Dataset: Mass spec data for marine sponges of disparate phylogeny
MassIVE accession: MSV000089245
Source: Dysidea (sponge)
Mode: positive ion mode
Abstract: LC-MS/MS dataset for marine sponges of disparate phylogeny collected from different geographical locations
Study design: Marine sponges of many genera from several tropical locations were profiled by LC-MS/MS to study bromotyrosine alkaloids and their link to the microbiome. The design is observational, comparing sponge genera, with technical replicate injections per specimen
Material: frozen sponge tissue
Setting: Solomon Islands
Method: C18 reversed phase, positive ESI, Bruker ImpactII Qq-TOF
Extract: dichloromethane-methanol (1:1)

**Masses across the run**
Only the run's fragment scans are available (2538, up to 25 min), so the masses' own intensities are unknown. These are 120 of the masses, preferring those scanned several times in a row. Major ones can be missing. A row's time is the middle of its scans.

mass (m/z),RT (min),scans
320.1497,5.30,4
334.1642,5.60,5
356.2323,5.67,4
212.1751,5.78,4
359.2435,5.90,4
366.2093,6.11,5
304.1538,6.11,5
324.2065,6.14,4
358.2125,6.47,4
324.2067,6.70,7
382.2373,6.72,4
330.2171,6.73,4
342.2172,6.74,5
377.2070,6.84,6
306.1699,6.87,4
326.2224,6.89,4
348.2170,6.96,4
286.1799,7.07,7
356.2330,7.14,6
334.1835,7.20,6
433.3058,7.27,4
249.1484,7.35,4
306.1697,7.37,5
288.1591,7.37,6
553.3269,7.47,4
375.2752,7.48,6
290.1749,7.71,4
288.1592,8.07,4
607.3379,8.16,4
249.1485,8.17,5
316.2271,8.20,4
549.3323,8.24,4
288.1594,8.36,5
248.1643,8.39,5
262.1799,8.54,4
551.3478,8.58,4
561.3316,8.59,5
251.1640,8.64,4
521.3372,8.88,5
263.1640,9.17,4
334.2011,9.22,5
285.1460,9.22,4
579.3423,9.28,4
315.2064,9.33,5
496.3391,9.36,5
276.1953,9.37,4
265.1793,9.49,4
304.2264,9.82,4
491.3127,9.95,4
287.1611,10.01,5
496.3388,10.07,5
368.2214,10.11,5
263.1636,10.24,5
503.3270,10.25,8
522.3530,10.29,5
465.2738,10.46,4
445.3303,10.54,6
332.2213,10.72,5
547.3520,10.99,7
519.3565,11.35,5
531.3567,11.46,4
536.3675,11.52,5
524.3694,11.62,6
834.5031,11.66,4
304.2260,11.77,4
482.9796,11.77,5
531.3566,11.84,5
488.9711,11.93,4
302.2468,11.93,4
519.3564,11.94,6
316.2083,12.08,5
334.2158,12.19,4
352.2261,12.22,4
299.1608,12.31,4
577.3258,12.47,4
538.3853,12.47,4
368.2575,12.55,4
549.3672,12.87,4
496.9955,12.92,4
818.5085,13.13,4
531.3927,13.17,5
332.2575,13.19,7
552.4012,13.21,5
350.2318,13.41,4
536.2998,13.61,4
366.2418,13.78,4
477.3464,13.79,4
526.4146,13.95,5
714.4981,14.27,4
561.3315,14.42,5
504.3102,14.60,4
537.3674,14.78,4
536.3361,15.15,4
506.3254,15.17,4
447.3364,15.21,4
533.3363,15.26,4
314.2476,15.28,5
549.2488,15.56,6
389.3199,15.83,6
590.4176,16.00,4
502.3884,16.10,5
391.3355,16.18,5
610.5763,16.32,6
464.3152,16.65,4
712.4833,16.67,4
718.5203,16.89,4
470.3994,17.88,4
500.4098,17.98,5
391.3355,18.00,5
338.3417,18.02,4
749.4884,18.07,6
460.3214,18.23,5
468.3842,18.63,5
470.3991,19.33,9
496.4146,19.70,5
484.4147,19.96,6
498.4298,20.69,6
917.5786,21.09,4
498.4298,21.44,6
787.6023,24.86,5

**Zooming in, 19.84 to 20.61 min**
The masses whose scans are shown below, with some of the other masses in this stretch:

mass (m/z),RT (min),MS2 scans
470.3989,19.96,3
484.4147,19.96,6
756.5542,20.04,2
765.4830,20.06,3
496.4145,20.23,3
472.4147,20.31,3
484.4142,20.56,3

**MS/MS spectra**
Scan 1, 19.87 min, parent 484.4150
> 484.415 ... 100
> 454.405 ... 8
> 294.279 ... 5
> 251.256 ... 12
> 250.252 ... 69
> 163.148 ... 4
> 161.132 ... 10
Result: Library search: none. Candidate ion formulas, none certain: C32H54NO2+ 0.85. The first would be C32H53NO2 as [M+H]+. Assuming C32H54NO2+: fragment formulas: 454.405 C31H52NO+, 294.279 C19H36NO+, 250.252 C17H32N+, 163.148 C12H19+, 161.132 C12H17+. Mass differences fit CH2O to 454.405.

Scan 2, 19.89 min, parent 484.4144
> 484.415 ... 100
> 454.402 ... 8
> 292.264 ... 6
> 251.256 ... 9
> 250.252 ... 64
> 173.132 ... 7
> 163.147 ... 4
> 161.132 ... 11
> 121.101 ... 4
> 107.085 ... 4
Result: Formula C32H53NO2 ([M+H]+), rings plus double bonds: 7. No structure assigned.
Assigned peaks: 107.085 = C8H11+ | 161.132 = C12H17+ | 163.147 = C12H19+ | 173.132 = C13H17+ | 250.252 = C17H32N+ | 292.264 = C19H34NO+ (C13H20O lost) | 454.402 = C31H52NO+ (CH2O lost) | 484.415 = C32H54NO2+ (precursor)

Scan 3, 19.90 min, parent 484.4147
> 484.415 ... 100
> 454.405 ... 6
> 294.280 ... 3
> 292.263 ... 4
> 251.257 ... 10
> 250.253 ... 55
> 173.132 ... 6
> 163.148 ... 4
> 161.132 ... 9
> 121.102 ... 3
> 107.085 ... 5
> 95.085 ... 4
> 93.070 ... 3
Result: Level 4: C32H53NO2 | [M+H]+.
Assigned peaks: 93.070 = C7H9+ | 95.085 = C7H11+ | 107.085 = C8H11+ | 161.132 = C12H17+ | 163.148 = C12H19+ | 173.132 = C13H17+ | 250.253 = C17H32N+ | 292.263 = C19H34NO+ (C13H20O lost) | 294.280 = C19H36NO+ (C13H18O lost) | 454.405 = C31H52NO+ (CH2O lost) | 484.415 = C32H54NO2+ (precursor)

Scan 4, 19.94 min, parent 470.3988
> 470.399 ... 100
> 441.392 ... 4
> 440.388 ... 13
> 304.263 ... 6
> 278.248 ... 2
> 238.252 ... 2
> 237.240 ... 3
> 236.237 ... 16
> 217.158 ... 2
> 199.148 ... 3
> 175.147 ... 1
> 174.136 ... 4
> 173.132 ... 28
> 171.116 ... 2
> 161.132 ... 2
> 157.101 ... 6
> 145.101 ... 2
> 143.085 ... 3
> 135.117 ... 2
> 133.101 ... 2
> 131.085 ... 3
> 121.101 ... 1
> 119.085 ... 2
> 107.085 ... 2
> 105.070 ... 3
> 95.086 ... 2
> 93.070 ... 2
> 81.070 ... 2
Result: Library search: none. Candidate ion formulas, none certain: C31H52NO2+ 0.74. The first would be C31H51NO2 as [M+H]+. Assuming C31H52NO2+: assigned ions: 440.388 C30H50NO+, 304.263 C20H34NO+, 278.248 C18H32NO+, 238.252 C16H32N+, 236.237 C16H30N+, 217.158 C15H21O+, 199.148 C15H19+, 175.147 C13H19+, 173.132 C13H17+, 171.116 C13H15+, 161.132 C12H17+, 157.101 C12H13+, 145.101 C11H13+, 143.085 C11H11+, 133.101 C10H13+, 131.085 C10H11+, 119.085 C9H11+, 107.085 C8H11+, 105.070 C8H9+, 95.086 C7H11+, 93.070 C7H9+, 81.070 C6H9+. Mass differences fit CH2O to 440.388.

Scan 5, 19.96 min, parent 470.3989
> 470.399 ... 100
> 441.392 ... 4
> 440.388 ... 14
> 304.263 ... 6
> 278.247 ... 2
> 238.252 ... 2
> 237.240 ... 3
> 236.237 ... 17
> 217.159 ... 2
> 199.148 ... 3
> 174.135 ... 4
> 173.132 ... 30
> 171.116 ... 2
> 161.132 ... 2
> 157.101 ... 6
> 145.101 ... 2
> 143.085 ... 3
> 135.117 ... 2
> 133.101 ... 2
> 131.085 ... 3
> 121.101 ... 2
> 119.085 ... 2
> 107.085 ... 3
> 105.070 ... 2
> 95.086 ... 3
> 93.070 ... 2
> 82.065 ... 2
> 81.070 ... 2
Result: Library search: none. Candidate ion formulas, none certain: C31H52NO2+ 0.69. The first would be C31H51NO2 as [M+H]+. Assuming C31H52NO2+: fragment formulas: 440.388 C30H50NO+, 304.263 C20H34NO+, 278.247 C18H32NO+, 238.252 C16H32N+, 236.237 C16H30N+, 217.159 C15H21O+, 199.148 C15H19+, 173.132 C13H17+, 171.116 C13H15+, 161.132 C12H17+, 157.101 C12H13+, 145.101 C11H13+, 143.085 C11H11+, 133.101 C10H13+, 131.085 C10H11+, 119.085 C9H11+, 107.085 C8H11+, 105.070 C8H9+, 95.086 C7H11+, 93.070 C7H9+, 82.065 C5H8N+, 81.070 C6H9+. Mass differences fit CH2O to 440.388.

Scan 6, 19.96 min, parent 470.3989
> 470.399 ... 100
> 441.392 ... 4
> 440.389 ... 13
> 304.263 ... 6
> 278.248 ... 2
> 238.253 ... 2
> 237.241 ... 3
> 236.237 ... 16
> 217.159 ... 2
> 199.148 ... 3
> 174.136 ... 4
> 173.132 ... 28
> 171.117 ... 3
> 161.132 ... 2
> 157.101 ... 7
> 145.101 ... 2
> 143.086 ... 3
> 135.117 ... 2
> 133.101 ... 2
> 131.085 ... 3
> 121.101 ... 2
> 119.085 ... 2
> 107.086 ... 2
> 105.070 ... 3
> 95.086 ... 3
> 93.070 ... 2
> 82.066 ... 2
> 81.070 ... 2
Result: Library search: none. Candidate ion formulas, none certain: C31H52NO2+ 0.77. The first would be C31H51NO2 as [M+H]+. Assuming C31H52NO2+: assigned ions: 440.389 C30H50NO+, 304.263 C20H34NO+, 278.248 C18H32NO+, 238.253 C16H32N+, 236.237 C16H30N+, 217.159 C15H21O+, 199.148 C15H19+, 173.132 C13H17+, 171.117 C13H15+, 161.132 C12H17+, 157.101 C12H13+, 145.101 C11H13+, 143.086 C11H11+, 133.101 C10H13+, 131.085 C10H11+, 119.085 C9H11+, 107.086 C8H11+, 105.070 C8H9+, 95.086 C7H11+, 93.070 C7H9+, 82.066 C5H8N+, 81.070 C6H9+. Mass differences fit CH2O to 440.389.

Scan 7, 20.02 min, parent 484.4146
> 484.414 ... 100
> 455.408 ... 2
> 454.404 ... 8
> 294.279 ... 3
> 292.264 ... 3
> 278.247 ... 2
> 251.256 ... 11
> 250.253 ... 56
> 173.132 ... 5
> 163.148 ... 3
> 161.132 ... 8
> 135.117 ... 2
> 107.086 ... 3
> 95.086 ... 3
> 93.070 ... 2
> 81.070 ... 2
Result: Level 4: C32H53NO2 | [M+H]+.
Assigned peaks: 81.070 = C6H9+ | 93.070 = C7H9+ | 95.086 = C7H11+ | 107.086 = C8H11+ | 161.132 = C12H17+ | 163.148 = C12H19+ | 173.132 = C13H17+ | 250.253 = C17H32N+ | 278.247 = C18H32NO+ | 292.264 = C19H34NO+ (C13H20O lost) | 294.279 = C19H36NO+ (C13H18O lost) | 454.404 = C31H52NO+ (CH2O lost) | 484.414 = C32H54NO2+ (precursor)

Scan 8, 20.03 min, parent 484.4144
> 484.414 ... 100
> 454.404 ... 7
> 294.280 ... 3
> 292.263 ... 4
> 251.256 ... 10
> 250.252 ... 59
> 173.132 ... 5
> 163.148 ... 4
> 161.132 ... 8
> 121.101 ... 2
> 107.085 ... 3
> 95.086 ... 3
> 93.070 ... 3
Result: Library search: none. Candidate ion formulas, none certain: C32H54NO2+ 0.81. The first would be C32H53NO2 as [M+H]+. Assuming C32H54NO2+: assigned ions: 454.404 C31H52NO+, 294.280 C19H36NO+, 292.263 C19H34NO+, 250.252 C17H32N+, 173.132 C13H17+, 163.148 C12H19+, 161.132 C12H17+, 107.085 C8H11+, 95.086 C7H11+, 93.070 C7H9+. Mass differences fit CH2O to 454.404.

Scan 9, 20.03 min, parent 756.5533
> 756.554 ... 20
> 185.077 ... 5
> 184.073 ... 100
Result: C42H79NO8P+; most likely C42H78NO8P as [M+H]+. No structure assigned. (p = 0.98). Class: Glycerophospholipids.
Assigned peaks: 184.073 = C5H15NO4P+ | 756.554 = C42H79NO8P+ (precursor)

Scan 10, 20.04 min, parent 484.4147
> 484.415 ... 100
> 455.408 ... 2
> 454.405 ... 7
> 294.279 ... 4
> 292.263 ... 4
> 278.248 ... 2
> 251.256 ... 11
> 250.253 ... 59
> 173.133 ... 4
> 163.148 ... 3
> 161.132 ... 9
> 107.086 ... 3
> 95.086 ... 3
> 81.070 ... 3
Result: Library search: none. Candidate ion formulas, none certain: C32H54NO2+ 0.84. The first would be C32H53NO2 as [M+H]+. Assuming C32H54NO2+: assigned ions: 454.405 C31H52NO+, 294.279 C19H36NO+, 292.263 C19H34NO+, 278.248 C18H32NO+, 250.253 C17H32N+, 173.133 C13H17+, 163.148 C12H19+, 161.132 C12H17+, 107.086 C8H11+, 95.086 C7H11+, 81.070 C6H9+. Mass differences fit CH2O to 454.405.

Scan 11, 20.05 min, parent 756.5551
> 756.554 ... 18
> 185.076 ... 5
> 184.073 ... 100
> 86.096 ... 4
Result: C42H79NO8P+; most likely C42H78NO8P as [M+H]+. No structure assigned. (p = 0.95). Class: Glycerophospholipids.
Assigned peaks: 86.096 = C5H12N+ | 184.073 = C5H15NO4P+ | 756.554 = C42H79NO8P+ (precursor)

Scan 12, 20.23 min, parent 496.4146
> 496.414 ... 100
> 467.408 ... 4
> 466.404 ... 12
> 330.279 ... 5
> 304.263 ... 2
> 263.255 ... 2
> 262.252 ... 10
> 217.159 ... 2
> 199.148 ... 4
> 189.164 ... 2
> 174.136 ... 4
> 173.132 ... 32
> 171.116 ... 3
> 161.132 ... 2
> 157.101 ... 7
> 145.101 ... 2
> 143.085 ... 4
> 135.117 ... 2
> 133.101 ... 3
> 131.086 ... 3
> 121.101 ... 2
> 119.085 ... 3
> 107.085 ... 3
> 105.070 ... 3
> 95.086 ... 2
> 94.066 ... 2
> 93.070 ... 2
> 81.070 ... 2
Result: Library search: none. Candidate ion formulas, none certain: C33H54NO2+ 0.87. Assuming C33H54NO2+: peaks explained: 466.404 C32H52NO+, 330.279 C22H36NO+, 304.263 C20H34NO+, 262.252 C18H32N+, 217.159 C15H21O+, 199.148 C15H19+, 189.164 C14H21+, 173.132 C13H17+, 171.116 C13H15+, 161.132 C12H17+, 157.101 C12H13+, 145.101 C11H13+, 143.085 C11H11+, 133.101 C10H13+, 131.086 C10H11+, 119.085 C9H11+, 107.085 C8H11+, 105.070 C8H9+, 95.086 C7H11+, 94.066 C6H8N+, 93.070 C7H9+, 81.070 C6H9+. Mass differences fit CH2O to 466.404.

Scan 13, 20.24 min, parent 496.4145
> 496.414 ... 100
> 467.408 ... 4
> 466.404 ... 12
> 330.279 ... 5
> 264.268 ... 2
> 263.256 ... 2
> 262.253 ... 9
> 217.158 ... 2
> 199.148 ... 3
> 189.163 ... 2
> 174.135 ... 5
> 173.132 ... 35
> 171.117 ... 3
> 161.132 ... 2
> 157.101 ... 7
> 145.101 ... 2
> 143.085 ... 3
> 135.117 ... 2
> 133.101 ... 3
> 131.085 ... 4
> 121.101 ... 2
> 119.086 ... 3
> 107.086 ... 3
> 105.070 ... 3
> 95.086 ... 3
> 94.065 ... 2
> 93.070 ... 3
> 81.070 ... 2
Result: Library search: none. Candidate ion formulas, none certain: C33H54NO2+ 0.85. Assuming C33H54NO2+: assigned product ions: 466.404 C32H52NO+, 330.279 C22H36NO+, 264.268 C18H34N+, 262.253 C18H32N+, 217.158 C15H21O+, 199.148 C15H19+, 189.163 C14H21+, 173.132 C13H17+, 171.117 C13H15+, 161.132 C12H17+, 157.101 C12H13+, 145.101 C11H13+, 143.085 C11H11+, 133.101 C10H13+, 131.085 C10H11+, 119.086 C9H11+, 107.086 C8H11+, 105.070 C8H9+, 95.086 C7H11+, 94.065 C6H8N+, 93.070 C7H9+, 81.070 C6H9+. Mass differences fit CH2O to 466.404.

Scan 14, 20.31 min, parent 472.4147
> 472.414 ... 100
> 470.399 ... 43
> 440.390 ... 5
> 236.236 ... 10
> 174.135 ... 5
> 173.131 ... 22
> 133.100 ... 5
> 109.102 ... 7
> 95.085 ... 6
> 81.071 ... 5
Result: C31H54NO2+; most likely C31H53NO2 as [M+H]+. No structure assigned. (p = 0.74).
Assigned peaks: 81.071 = C6H9+ | 95.085 = C7H11+ | 109.102 = C8H13+ | 133.100 = C10H13+ | 173.131 = C13H17+ | 236.236 = C16H30N+ | 440.390 = C30H50NO+ (CH4O lost) | 472.414 = C31H54NO2+ (precursor)

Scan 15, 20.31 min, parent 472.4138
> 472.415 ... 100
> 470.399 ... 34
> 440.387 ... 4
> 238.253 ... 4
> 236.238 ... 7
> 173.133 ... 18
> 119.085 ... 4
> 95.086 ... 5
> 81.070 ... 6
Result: C31H54NO2+; most likely C31H53NO2 as [M+H]+. No structure assigned. (p = 0.75).
Assigned peaks: 81.070 = C6H9+ | 95.086 = C7H11+ | 119.085 = C9H11+ | 173.133 = C13H17+ | 236.238 = C16H30N+ | 238.253 = C16H32N+ | 440.387 = C30H50NO+ (CH4O lost) | 472.415 = C31H54NO2+ (precursor)

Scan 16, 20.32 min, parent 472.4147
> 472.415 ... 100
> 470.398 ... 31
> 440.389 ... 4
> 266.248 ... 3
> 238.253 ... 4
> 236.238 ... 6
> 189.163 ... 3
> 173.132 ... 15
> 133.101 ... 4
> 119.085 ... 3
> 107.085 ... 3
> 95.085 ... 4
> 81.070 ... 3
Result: C31H54NO2+; most likely C31H53NO2 as [M+H]+. No structure assigned. (p = 0.75).
Assigned peaks: 81.070 = C6H9+ | 95.085 = C7H11+ | 107.085 = C8H11+ | 119.085 = C9H11+ | 133.101 = C10H13+ | 173.132 = C13H17+ | 189.163 = C14H21+ | 236.238 = C16H30N+ | 238.253 = C16H32N+ | 266.248 = C17H32NO+ | 440.389 = C30H50NO+ (CH4O lost) | 472.415 = C31H54NO2+ (precursor)

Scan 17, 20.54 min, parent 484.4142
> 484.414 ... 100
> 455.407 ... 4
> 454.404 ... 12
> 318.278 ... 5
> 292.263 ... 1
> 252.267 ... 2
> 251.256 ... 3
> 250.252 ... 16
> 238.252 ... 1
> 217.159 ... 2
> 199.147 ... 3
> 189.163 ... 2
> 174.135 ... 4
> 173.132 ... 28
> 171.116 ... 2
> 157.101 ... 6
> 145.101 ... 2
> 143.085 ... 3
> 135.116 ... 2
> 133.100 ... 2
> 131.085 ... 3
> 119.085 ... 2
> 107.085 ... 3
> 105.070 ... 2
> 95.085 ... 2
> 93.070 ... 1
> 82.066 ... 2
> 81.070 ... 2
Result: Formula only (level 4): C32H53NO2, [M+H]+.
Assigned peaks: 81.070 = C6H9+ | 82.066 = C5H8N+ | 93.070 = C7H9+ | 95.085 = C7H11+ | 105.070 = C8H9+ | 107.085 = C8H11+ | 119.085 = C9H11+ | 131.085 = C10H11+ | 133.100 = C10H13+ | 143.085 = C11H11+ | 145.101 = C11H13+ | 157.101 = C12H13+ | 171.116 = C13H15+ | 173.132 = C13H17+ | 189.163 = C14H21+ | 199.147 = C15H19+ | 217.159 = C15H21O+ | 238.252 = C16H32N+ | 250.252 = C17H32N+ | 252.267 = C17H34N+ | 292.263 = C19H34NO+ (C13H20O lost) | 318.278 = C21H36NO+ (C11H18O lost) | 454.404 = C31H52NO+ (CH2O lost) | 484.414 = C32H54NO2+ (precursor)

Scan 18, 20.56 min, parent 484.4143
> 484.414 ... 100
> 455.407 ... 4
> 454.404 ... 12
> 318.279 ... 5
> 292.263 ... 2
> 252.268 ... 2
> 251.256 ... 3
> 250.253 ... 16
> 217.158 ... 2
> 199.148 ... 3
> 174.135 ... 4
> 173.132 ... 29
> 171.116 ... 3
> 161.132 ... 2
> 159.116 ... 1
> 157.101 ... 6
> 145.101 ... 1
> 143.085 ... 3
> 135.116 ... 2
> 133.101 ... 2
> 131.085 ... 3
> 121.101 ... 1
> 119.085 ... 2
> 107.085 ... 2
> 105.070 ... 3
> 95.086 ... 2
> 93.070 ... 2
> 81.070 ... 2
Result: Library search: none. Candidate ion formulas, none certain: C32H54NO2+ 0.73. The first would be C32H53NO2 as [M+H]+. Assuming C32H54NO2+: fragments: 454.404 C31H52NO+, 318.279 C21H36NO+, 292.263 C19H34NO+, 252.268 C17H34N+, 250.253 C17H32N+, 217.158 C15H21O+, 199.148 C15H19+, 173.132 C13H17+, 171.116 C13H15+, 161.132 C12H17+, 159.116 C12H15+, 157.101 C12H13+, 145.101 C11H13+, 143.085 C11H11+, 133.101 C10H13+, 131.085 C10H11+, 119.085 C9H11+, 107.085 C8H11+, 105.070 C8H9+, 95.086 C7H11+, 93.070 C7H9+, 81.070 C6H9+. Mass differences fit CH2O to 454.404.

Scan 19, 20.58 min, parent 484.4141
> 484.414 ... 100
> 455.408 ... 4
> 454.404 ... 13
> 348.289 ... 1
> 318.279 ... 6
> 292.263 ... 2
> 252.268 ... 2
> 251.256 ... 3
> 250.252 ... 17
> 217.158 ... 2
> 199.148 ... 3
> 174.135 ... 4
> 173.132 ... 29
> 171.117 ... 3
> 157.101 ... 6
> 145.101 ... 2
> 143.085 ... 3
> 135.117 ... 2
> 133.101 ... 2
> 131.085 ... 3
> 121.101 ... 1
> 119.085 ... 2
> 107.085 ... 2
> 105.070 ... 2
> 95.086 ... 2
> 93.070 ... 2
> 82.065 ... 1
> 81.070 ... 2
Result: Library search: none. Candidate ion formulas, none certain: C32H54NO2+ 0.72. The first would be C32H53NO2 as [M+H]+. Assuming C32H54NO2+: assigned product ions: 454.404 C31H52NO+, 348.289 C22H38NO2+, 318.279 C21H36NO+, 292.263 C19H34NO+, 252.268 C17H34N+, 250.252 C17H32N+, 217.158 C15H21O+, 199.148 C15H19+, 173.132 C13H17+, 171.117 C13H15+, 157.101 C12H13+, 145.101 C11H13+, 143.085 C11H11+, 133.101 C10H13+, 131.085 C10H11+, 119.085 C9H11+, 107.085 C8H11+, 105.070 C8H9+, 95.086 C7H11+, 93.070 C7H9+, 82.065 C5H8N+, 81.070 C6H9+. Mass differences fit CH2O to 454.404.

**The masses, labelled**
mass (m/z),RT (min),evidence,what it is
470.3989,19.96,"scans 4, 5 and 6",unlabelled
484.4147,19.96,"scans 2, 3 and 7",probably C32H53NO2 [M+H]+
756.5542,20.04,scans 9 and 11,probably C42H78NO8P [M+H]+
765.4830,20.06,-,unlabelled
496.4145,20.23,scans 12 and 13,unlabelled
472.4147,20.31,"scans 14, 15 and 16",probably C31H53NO2 [M+H]+
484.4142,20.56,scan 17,probably C32H53NO2 [M+H]+